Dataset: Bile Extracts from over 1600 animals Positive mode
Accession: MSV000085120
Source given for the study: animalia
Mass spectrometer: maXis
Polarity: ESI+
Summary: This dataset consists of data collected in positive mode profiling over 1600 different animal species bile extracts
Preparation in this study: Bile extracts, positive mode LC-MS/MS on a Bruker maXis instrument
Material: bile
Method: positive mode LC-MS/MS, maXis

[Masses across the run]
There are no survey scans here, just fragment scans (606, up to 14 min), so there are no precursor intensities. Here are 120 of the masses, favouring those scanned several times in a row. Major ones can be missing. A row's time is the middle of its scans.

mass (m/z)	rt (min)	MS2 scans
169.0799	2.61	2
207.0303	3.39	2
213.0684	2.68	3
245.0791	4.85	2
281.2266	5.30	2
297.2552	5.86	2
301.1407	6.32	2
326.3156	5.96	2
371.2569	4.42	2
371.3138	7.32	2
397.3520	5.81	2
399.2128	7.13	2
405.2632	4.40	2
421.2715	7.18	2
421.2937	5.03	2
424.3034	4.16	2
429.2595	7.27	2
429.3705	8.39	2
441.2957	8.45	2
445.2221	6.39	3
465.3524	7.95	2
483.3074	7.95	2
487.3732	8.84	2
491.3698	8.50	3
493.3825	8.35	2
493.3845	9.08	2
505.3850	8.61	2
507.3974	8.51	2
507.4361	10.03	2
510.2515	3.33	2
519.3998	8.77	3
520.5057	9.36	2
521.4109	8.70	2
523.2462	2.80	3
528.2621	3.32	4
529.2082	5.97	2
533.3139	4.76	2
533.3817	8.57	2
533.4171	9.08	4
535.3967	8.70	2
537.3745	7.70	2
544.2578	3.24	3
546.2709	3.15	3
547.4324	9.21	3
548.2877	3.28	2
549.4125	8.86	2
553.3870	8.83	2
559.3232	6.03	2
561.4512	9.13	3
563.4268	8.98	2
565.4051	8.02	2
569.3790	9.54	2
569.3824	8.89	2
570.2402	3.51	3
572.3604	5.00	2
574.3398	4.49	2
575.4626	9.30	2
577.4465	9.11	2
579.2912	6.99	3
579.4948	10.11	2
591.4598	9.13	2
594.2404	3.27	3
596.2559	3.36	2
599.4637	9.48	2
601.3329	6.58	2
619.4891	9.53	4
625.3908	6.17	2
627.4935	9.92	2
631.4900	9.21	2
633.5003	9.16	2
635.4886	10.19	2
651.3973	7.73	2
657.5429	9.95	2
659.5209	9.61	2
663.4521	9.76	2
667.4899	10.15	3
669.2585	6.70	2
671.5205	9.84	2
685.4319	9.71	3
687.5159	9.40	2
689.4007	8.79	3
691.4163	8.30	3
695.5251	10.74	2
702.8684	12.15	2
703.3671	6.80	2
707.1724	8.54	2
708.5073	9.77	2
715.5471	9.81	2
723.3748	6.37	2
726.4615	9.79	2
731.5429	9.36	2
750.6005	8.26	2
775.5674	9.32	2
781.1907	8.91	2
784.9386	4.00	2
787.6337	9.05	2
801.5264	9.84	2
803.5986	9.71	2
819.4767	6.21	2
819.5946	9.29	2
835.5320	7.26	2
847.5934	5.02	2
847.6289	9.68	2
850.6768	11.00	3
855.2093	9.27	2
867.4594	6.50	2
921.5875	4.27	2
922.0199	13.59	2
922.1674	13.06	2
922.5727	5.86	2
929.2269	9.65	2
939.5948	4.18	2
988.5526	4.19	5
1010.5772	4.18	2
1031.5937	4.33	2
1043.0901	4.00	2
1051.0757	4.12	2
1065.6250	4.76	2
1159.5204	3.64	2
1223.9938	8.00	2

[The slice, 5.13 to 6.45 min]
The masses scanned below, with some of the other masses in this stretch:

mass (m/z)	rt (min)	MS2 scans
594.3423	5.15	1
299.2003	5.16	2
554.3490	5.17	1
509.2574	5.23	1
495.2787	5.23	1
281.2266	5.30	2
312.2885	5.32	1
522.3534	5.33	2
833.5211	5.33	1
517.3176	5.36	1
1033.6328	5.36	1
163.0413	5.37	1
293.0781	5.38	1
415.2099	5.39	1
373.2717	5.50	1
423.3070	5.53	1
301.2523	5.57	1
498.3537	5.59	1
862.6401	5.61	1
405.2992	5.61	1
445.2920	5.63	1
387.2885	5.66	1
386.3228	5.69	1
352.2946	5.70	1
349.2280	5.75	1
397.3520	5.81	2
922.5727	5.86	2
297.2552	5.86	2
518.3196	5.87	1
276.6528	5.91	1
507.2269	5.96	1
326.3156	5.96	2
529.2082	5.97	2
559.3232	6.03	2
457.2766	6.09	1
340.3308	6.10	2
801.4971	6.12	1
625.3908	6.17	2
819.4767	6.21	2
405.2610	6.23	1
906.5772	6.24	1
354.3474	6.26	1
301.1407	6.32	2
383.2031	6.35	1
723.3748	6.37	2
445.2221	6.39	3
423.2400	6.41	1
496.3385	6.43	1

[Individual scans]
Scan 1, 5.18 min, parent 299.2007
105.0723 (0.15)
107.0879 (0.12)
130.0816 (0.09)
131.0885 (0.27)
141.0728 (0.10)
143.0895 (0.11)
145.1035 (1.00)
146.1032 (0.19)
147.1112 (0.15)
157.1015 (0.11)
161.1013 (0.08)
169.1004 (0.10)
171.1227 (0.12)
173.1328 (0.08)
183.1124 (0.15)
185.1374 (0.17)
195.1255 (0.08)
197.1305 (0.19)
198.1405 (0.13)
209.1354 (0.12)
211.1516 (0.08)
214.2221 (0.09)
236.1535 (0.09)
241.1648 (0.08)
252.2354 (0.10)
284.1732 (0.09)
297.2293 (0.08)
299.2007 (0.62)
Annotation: Composition C20H27O2+; not identified further. Much of the strong signal is not assigned to this ion.

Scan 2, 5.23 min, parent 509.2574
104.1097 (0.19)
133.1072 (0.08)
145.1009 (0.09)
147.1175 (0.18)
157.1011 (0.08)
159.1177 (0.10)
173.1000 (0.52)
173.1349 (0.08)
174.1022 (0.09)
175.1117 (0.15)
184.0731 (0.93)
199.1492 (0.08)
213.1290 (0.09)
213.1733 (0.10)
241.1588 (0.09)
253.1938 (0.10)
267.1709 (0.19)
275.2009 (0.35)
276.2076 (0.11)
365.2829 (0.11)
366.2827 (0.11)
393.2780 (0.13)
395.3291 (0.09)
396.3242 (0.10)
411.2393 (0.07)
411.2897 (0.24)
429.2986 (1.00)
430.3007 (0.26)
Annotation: By mass alone: 159.1177 C12H15+, 157.1011 C12H13+, 147.1175 C11H15+, 145.1009 C11H13+.

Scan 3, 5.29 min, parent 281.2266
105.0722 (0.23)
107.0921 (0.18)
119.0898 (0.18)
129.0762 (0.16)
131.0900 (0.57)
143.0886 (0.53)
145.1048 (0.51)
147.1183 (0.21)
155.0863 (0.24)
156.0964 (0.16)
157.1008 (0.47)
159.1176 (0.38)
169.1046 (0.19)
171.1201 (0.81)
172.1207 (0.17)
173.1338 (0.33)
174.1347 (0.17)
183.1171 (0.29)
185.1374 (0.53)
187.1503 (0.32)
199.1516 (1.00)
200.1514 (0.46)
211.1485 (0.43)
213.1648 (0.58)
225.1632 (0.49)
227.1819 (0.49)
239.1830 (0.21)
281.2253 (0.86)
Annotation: Ion formula probably C21H29+. Possibly formed in the source. Much of the strong signal is not assigned to this ion.

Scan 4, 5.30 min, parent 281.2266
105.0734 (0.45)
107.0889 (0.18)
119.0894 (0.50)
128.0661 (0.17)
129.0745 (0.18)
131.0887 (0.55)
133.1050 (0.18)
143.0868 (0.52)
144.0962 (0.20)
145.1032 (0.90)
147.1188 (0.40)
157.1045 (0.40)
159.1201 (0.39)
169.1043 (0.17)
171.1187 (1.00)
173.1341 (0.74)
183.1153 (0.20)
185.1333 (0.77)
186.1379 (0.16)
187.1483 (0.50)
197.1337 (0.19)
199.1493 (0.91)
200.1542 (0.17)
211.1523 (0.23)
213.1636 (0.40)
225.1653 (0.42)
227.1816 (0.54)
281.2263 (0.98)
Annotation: Ion formula probably C21H29+. Possibly formed in the source.

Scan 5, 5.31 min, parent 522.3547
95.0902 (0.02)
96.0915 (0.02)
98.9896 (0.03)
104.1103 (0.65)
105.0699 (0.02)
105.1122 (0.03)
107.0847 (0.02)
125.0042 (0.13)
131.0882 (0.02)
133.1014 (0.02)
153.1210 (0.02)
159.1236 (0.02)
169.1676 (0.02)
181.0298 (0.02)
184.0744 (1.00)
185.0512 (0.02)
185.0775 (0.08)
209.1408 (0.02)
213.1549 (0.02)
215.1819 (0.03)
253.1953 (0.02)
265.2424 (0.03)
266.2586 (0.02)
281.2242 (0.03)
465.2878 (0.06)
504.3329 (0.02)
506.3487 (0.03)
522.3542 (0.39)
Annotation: Ion formula probably C26H53NO7P+. A better scan would help confirm this. (p = 0.75).
Assigned peaks:
- 184.0744 C5H15NO4P+
- 522.3542 C26H53NO7P+ (precursor)

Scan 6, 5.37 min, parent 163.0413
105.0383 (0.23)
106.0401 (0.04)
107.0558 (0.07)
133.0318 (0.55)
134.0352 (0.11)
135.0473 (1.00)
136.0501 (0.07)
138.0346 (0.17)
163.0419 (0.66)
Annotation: Neutral losses: CO to 135.0473, CH2O to 133.0318. Formula candidates: C6H11O3S+, score 0.08.

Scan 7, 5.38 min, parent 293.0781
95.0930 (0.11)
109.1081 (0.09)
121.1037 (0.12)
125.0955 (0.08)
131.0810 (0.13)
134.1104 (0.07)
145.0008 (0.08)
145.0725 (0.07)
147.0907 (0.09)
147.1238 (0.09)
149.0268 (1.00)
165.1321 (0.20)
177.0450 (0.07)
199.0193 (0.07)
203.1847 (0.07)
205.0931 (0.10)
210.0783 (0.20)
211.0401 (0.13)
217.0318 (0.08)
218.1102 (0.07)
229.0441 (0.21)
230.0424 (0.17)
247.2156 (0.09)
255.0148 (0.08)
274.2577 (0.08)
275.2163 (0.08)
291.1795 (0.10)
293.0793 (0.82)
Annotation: Ion formula probably C16H14NaO4+. Much of the strong signal is not assigned to this ion.

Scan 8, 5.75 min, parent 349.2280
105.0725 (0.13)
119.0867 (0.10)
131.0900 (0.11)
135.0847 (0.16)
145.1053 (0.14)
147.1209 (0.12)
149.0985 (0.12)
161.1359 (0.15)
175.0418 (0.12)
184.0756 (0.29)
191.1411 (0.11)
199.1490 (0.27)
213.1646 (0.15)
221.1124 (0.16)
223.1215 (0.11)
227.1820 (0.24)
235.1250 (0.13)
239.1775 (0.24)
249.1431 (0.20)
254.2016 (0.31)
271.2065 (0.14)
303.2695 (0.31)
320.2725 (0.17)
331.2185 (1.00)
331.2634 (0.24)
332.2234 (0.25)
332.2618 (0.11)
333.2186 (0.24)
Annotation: Neutral losses: H2O to 331.2185.

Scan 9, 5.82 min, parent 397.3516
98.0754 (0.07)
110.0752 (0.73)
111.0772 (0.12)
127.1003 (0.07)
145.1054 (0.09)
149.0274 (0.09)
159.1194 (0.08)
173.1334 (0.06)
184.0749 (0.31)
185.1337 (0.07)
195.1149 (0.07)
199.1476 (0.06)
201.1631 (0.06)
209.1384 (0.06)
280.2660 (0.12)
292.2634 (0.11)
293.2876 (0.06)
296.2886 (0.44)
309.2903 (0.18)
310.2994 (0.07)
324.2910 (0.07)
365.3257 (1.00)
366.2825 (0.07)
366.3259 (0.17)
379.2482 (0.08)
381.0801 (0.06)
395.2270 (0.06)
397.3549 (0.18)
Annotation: Neutral losses: CH4O to 365.3257. By mass alone: 173.1334 C13H17+.

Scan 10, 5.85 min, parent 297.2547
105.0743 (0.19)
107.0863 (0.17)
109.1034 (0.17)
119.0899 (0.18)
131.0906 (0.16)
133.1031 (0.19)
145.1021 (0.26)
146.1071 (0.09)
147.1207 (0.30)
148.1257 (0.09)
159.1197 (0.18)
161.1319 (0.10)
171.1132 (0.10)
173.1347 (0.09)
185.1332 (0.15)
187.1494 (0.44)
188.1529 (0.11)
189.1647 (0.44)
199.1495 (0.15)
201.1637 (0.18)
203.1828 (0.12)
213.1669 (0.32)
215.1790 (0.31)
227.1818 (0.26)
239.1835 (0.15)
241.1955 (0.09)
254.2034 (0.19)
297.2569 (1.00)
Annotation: By mass alone: 161.1319 C12H17+, 107.0863 C8H11+.

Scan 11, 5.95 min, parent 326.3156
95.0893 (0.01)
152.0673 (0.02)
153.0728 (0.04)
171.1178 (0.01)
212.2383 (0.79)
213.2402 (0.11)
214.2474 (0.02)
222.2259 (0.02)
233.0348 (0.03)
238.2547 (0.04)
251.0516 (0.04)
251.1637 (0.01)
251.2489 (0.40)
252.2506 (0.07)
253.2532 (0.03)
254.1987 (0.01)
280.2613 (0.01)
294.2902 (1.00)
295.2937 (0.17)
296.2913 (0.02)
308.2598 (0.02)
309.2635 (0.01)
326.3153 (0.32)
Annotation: Neutral losses: CH4O to 294.2902. Formula candidates: C19H40N3O+, score 0.42.

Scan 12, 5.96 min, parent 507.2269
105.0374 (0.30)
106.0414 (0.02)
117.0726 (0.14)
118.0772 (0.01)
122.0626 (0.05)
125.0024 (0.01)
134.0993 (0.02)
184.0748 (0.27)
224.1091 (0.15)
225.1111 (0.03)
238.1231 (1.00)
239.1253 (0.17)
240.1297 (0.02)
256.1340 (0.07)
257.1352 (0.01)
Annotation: Putatively Asperphenamate (C32H30N2O4, [M+H]+): c1(CC(NC(=O)c2ccccc2)C(=O)OCC(Cc2ccccc2)NC(=O)c2ccccc2)ccccc1. Class: Organic acids and derivatives > Carboxylic acids and derivatives.
Assigned peaks:
- 238.1231 C16H16NO+
- 256.1340 C16H18NO2+

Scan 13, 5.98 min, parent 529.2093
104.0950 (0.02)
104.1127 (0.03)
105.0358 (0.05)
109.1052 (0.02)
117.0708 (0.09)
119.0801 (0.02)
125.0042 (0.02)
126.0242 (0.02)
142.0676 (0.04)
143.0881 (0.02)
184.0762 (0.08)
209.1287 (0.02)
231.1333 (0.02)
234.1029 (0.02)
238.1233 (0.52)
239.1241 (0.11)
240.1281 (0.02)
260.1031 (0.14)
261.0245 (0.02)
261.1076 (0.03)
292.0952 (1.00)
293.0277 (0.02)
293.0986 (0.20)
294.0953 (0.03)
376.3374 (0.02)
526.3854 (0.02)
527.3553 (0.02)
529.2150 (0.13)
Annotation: Elutes with scan 12, and together they fit one molecule, C32H30N2O4, as [M+H]+ there and [M+Na]+ here. C32H30N2O4, seen as [M+Na]+; assigned to Asperphenamate, O=C(NC(COC(=O)C(Cc1ccccc1)NC(=O)c1ccccc1)Cc1ccccc1)c1ccccc1. (p = 0.95). Class: Carboxylic acids and derivatives.
Assigned peaks:
- 117.0708 C9H9+
- 184.0762 C12H10NO+
- 238.1233 C16H16NO+
- 292.0952 C16H15NNaO3+
- 529.2150 C32H30N2NaO4+ (precursor)
Chance of each structure for C32H30N2O4 [M+Na]+:
- Asperphenamate, O=C(NC(COC(=O)C(Cc1ccccc1)NC(=O)c1ccccc1)Cc1ccccc1)c1ccccc1, p=0.95
- something else, p=0.05

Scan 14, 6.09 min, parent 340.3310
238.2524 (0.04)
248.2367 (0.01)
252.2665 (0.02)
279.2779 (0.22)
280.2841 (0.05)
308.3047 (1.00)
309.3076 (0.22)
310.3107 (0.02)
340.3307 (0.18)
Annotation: Ion formula probably C20H42N3O+. (p = 0.73).
Assigned peaks:
- 238.2524 C16H32N+
- 308.3047 C19H38N3+ loss of CH4O
- 340.3307 C20H42N3O+ (precursor)

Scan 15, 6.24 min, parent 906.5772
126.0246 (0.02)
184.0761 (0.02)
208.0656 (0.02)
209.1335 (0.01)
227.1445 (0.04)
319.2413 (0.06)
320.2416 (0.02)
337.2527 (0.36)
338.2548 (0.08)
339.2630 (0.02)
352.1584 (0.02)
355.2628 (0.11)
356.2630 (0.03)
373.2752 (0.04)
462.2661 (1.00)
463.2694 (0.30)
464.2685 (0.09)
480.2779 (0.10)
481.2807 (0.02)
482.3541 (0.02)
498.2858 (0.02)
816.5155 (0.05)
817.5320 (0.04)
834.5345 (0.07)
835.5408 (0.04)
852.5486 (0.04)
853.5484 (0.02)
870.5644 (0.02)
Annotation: [M+H]+ of C50H83NO11S; best candidate, uncertain: CC(CCC(=O)OC1CCC2(C)C(C1)CC(O)C1C2CC(O)C2(C)C(C(C)CCC(=O)NCCS(=O)(=O)O)CCC12)C1CCC2C3C(O)CC4CC(O)CCC4(C)C3CC(O)C12C. (p = 0.68). Class: Steroids and steroid derivatives.
Assigned peaks:
- 319.2413 C24H31+
- 337.2527 C24H33O+
- 355.2628 C24H35O2+
- 834.5345 C50H76NO7S+
- 835.5408 C47H79O10S+ loss of C3H5NO
Chance of each structure for C50H83NO11S [M+H]+:
- CC(CCC(=O)OC1CCC2(C)C(C1)CC(O)C1C2CC(O)C2(C)C(C(C)CCC(=O)NCCS(=O)(=O)O)CCC12)C1CCC2C3C(O)CC4CC(O)CCC4(C)C3CC(O)C12C, p=0.68
- CC(CCC(=O)NCCS(=O)(=O)OC1CCC2(C)C(C1)CC(O)C1C2CC(O)C2(C)C(C(C)CCC(=O)O)CCC12)C1CCC2C3C(O)CC4CC(O)CCC4(C)C3CC(O)C12C, p=0.12
- something else, p=0.20

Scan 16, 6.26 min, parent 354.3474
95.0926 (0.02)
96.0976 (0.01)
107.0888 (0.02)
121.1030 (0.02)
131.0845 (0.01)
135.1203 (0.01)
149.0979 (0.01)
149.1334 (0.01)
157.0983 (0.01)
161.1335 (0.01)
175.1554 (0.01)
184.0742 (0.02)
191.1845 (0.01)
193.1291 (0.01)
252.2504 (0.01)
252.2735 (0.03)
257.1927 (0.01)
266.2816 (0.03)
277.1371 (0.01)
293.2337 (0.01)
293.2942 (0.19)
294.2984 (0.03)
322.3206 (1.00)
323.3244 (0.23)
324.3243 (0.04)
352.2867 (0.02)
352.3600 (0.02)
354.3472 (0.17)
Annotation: Ion formula probably C21H44N3O+. A better scan would help confirm this. (p = 0.67).
Assigned peaks:
- 293.2942 C19H37N2+ loss of C2H7NO
- 322.3206 C20H40N3+ loss of CH4O
- 354.3472 C21H44N3O+ (precursor)

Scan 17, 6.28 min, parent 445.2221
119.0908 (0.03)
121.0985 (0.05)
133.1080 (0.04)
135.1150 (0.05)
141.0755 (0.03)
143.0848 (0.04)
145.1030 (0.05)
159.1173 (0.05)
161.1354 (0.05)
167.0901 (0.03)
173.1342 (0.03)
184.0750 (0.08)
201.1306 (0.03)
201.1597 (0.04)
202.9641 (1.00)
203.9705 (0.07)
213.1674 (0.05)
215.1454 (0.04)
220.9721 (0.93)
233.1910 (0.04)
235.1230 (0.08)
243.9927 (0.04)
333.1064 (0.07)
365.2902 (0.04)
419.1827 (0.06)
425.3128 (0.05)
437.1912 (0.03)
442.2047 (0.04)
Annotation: Ion formula probably C20H38NaO7S+.

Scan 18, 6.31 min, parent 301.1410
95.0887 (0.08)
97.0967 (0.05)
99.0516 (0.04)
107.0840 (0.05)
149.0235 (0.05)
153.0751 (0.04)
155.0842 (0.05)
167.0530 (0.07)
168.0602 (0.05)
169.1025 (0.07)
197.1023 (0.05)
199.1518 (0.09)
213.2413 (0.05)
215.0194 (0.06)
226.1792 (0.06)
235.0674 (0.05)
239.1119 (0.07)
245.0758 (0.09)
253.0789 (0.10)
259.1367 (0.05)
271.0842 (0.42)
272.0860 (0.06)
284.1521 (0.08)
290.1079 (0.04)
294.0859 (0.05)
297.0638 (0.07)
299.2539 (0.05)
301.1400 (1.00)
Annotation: Ion formula probably C16H22NaO4+. A better scan would help confirm this.

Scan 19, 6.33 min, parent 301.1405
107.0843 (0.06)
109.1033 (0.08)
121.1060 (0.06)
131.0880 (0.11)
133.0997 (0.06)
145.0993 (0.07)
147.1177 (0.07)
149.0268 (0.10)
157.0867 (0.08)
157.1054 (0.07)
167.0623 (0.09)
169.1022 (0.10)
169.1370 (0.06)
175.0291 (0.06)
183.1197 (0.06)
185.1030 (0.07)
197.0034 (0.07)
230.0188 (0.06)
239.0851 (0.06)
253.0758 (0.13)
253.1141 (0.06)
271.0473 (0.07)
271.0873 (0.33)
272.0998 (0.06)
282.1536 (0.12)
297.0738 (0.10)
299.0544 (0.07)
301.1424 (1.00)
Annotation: Ion formula probably C16H22NaO4+.

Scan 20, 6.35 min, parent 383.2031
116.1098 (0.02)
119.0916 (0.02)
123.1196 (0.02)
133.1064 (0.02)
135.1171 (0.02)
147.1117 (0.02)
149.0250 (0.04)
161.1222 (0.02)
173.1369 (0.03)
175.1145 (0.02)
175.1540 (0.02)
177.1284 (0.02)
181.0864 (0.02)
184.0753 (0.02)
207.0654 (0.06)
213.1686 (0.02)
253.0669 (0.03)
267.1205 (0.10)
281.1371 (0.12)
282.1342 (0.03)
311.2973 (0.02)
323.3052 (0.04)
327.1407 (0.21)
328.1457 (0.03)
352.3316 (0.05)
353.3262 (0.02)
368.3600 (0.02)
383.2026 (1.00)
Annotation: [M+Na]+ of C18H32O7; best candidate, uncertain: Tributyl citrate, CCCCOC(=O)CC(O)(CC(=O)OCCCC)C(=O)OCCCC. (p = 0.58). Class: Carboxylic acids and derivatives.
Assigned peaks:
- 135.1171 C10H15+
- 177.1284 C12H17O+
- 181.0864 C10H13O3+
- 207.0654 C11H11O4+
- 267.1205 C12H20NaO5+
- 327.1407 C14H24NaO7+ loss of C4H8
- 383.2026 C18H32NaO7+ (precursor)
Chance of each structure for C18H32O7 [M+Na]+:
- Tributyl citrate, CCCCOC(=O)CC(O)(CC(=O)OCCCC)C(=O)OCCCC, p=0.58
- tributan-2-yl 2-hydroxypropane-1,2,3-tricarboxylate, CCC(C)OC(=O)CC(O)(CC(=O)OC(C)CC)C(=O)OC(C)CC, p=0.05
- something else, p=0.37

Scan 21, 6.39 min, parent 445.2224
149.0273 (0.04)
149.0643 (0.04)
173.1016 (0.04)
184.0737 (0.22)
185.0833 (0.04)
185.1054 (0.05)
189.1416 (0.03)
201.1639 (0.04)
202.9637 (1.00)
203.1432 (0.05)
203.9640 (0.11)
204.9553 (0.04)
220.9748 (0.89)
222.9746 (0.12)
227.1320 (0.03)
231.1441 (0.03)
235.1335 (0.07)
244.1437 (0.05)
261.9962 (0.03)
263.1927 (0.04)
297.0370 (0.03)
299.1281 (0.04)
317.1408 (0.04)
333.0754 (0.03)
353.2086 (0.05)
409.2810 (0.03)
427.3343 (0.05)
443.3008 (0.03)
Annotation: Ion formula probably C20H38NaO7S+.

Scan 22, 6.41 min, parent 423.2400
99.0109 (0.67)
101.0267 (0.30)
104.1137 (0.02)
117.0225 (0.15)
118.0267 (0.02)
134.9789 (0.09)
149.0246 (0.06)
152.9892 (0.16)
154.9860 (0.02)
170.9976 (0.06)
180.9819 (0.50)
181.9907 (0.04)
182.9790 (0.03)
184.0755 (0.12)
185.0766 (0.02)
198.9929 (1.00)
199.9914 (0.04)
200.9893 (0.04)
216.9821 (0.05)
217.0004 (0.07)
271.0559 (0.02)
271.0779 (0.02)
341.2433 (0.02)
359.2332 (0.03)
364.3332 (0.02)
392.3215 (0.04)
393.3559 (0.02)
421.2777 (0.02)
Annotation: Ion formula probably C20H39O7S+. Another ion of the same compound would help confirm this.

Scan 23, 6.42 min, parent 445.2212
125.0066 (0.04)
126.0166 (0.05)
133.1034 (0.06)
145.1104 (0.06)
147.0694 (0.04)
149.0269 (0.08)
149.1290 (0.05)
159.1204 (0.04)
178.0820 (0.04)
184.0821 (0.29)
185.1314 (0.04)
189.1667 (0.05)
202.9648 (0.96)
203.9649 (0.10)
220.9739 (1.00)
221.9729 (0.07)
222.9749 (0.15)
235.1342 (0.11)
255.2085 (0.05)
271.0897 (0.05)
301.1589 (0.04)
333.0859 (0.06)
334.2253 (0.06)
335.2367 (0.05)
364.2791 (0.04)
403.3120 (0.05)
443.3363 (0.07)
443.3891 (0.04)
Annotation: Ion formula probably C20H38NaO7S+.

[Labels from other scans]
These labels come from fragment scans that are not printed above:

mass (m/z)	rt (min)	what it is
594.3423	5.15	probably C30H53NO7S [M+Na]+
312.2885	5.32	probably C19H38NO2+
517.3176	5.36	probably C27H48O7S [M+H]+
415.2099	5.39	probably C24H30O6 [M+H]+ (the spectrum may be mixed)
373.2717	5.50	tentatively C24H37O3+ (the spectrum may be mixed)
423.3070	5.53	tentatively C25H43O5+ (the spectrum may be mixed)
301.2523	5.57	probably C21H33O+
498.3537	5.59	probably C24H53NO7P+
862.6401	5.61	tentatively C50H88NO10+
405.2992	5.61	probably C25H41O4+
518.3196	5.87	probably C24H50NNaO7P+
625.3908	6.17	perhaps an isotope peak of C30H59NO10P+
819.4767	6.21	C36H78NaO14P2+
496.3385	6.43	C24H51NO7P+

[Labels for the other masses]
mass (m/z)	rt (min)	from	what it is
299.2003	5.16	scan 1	probably C20H27O2+ (the spectrum may be mixed)
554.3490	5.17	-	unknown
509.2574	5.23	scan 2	unknown
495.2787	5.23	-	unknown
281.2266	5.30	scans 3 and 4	tentatively C21H29+ (the spectrum may be mixed)
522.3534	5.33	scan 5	tentatively C26H53NO7P+
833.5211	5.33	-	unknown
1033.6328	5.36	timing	probably [2M+H]+ of the molecule that gives 517.3176 (C27H48O7S)
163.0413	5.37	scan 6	unknown
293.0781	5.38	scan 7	tentatively C16H14NaO4+ (the spectrum may be mixed)
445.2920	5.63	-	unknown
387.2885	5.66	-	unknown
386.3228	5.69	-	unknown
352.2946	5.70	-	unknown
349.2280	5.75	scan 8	unknown
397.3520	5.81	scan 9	unknown
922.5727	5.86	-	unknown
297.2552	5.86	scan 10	unknown
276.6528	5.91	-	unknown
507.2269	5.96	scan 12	putatively Asperphenamate, C32H30N2O4 [M+H]+
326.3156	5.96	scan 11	unknown
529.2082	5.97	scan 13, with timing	probably [M+Na]+ of the molecule that gives 507.2269 (putatively Asperphenamate)
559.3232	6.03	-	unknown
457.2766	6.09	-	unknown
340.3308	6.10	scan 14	tentatively C20H42N3O+
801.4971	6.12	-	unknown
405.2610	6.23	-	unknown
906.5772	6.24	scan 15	tentatively CC(CCC(=O)OC1CCC2(C)C(C1)CC(O)C1C2CC(O)C2(C)C(C(C)CCC(=O)NCCS(=O)(=O)O)CCC12)C1CCC2C3C(O)CC4CC(O)CCC4(C)C3CC(O)C12C, C50H83NO11S [M+H]+
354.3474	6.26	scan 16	tentatively C21H44N3O+
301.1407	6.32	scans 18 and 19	tentatively C16H22NaO4+
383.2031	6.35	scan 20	tentatively Tributyl citrate, C18H32O7 [M+Na]+, usually a lab contaminant
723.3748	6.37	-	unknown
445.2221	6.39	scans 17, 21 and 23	tentatively C20H38NaO7S+
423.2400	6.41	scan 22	tentatively C20H39O7S+

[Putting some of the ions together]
- At 5.36 min, 2 masses probably come from one molecule, C27H48O7S: 517.3176 [M+H]+ and 1033.6328 [2M+H]+.
- At 5.96 min, 2 masses probably come from one molecule, putatively Asperphenamate (C32H30N2O4): 507.2269 [M+H]+ and 529.2082 [M+Na]+.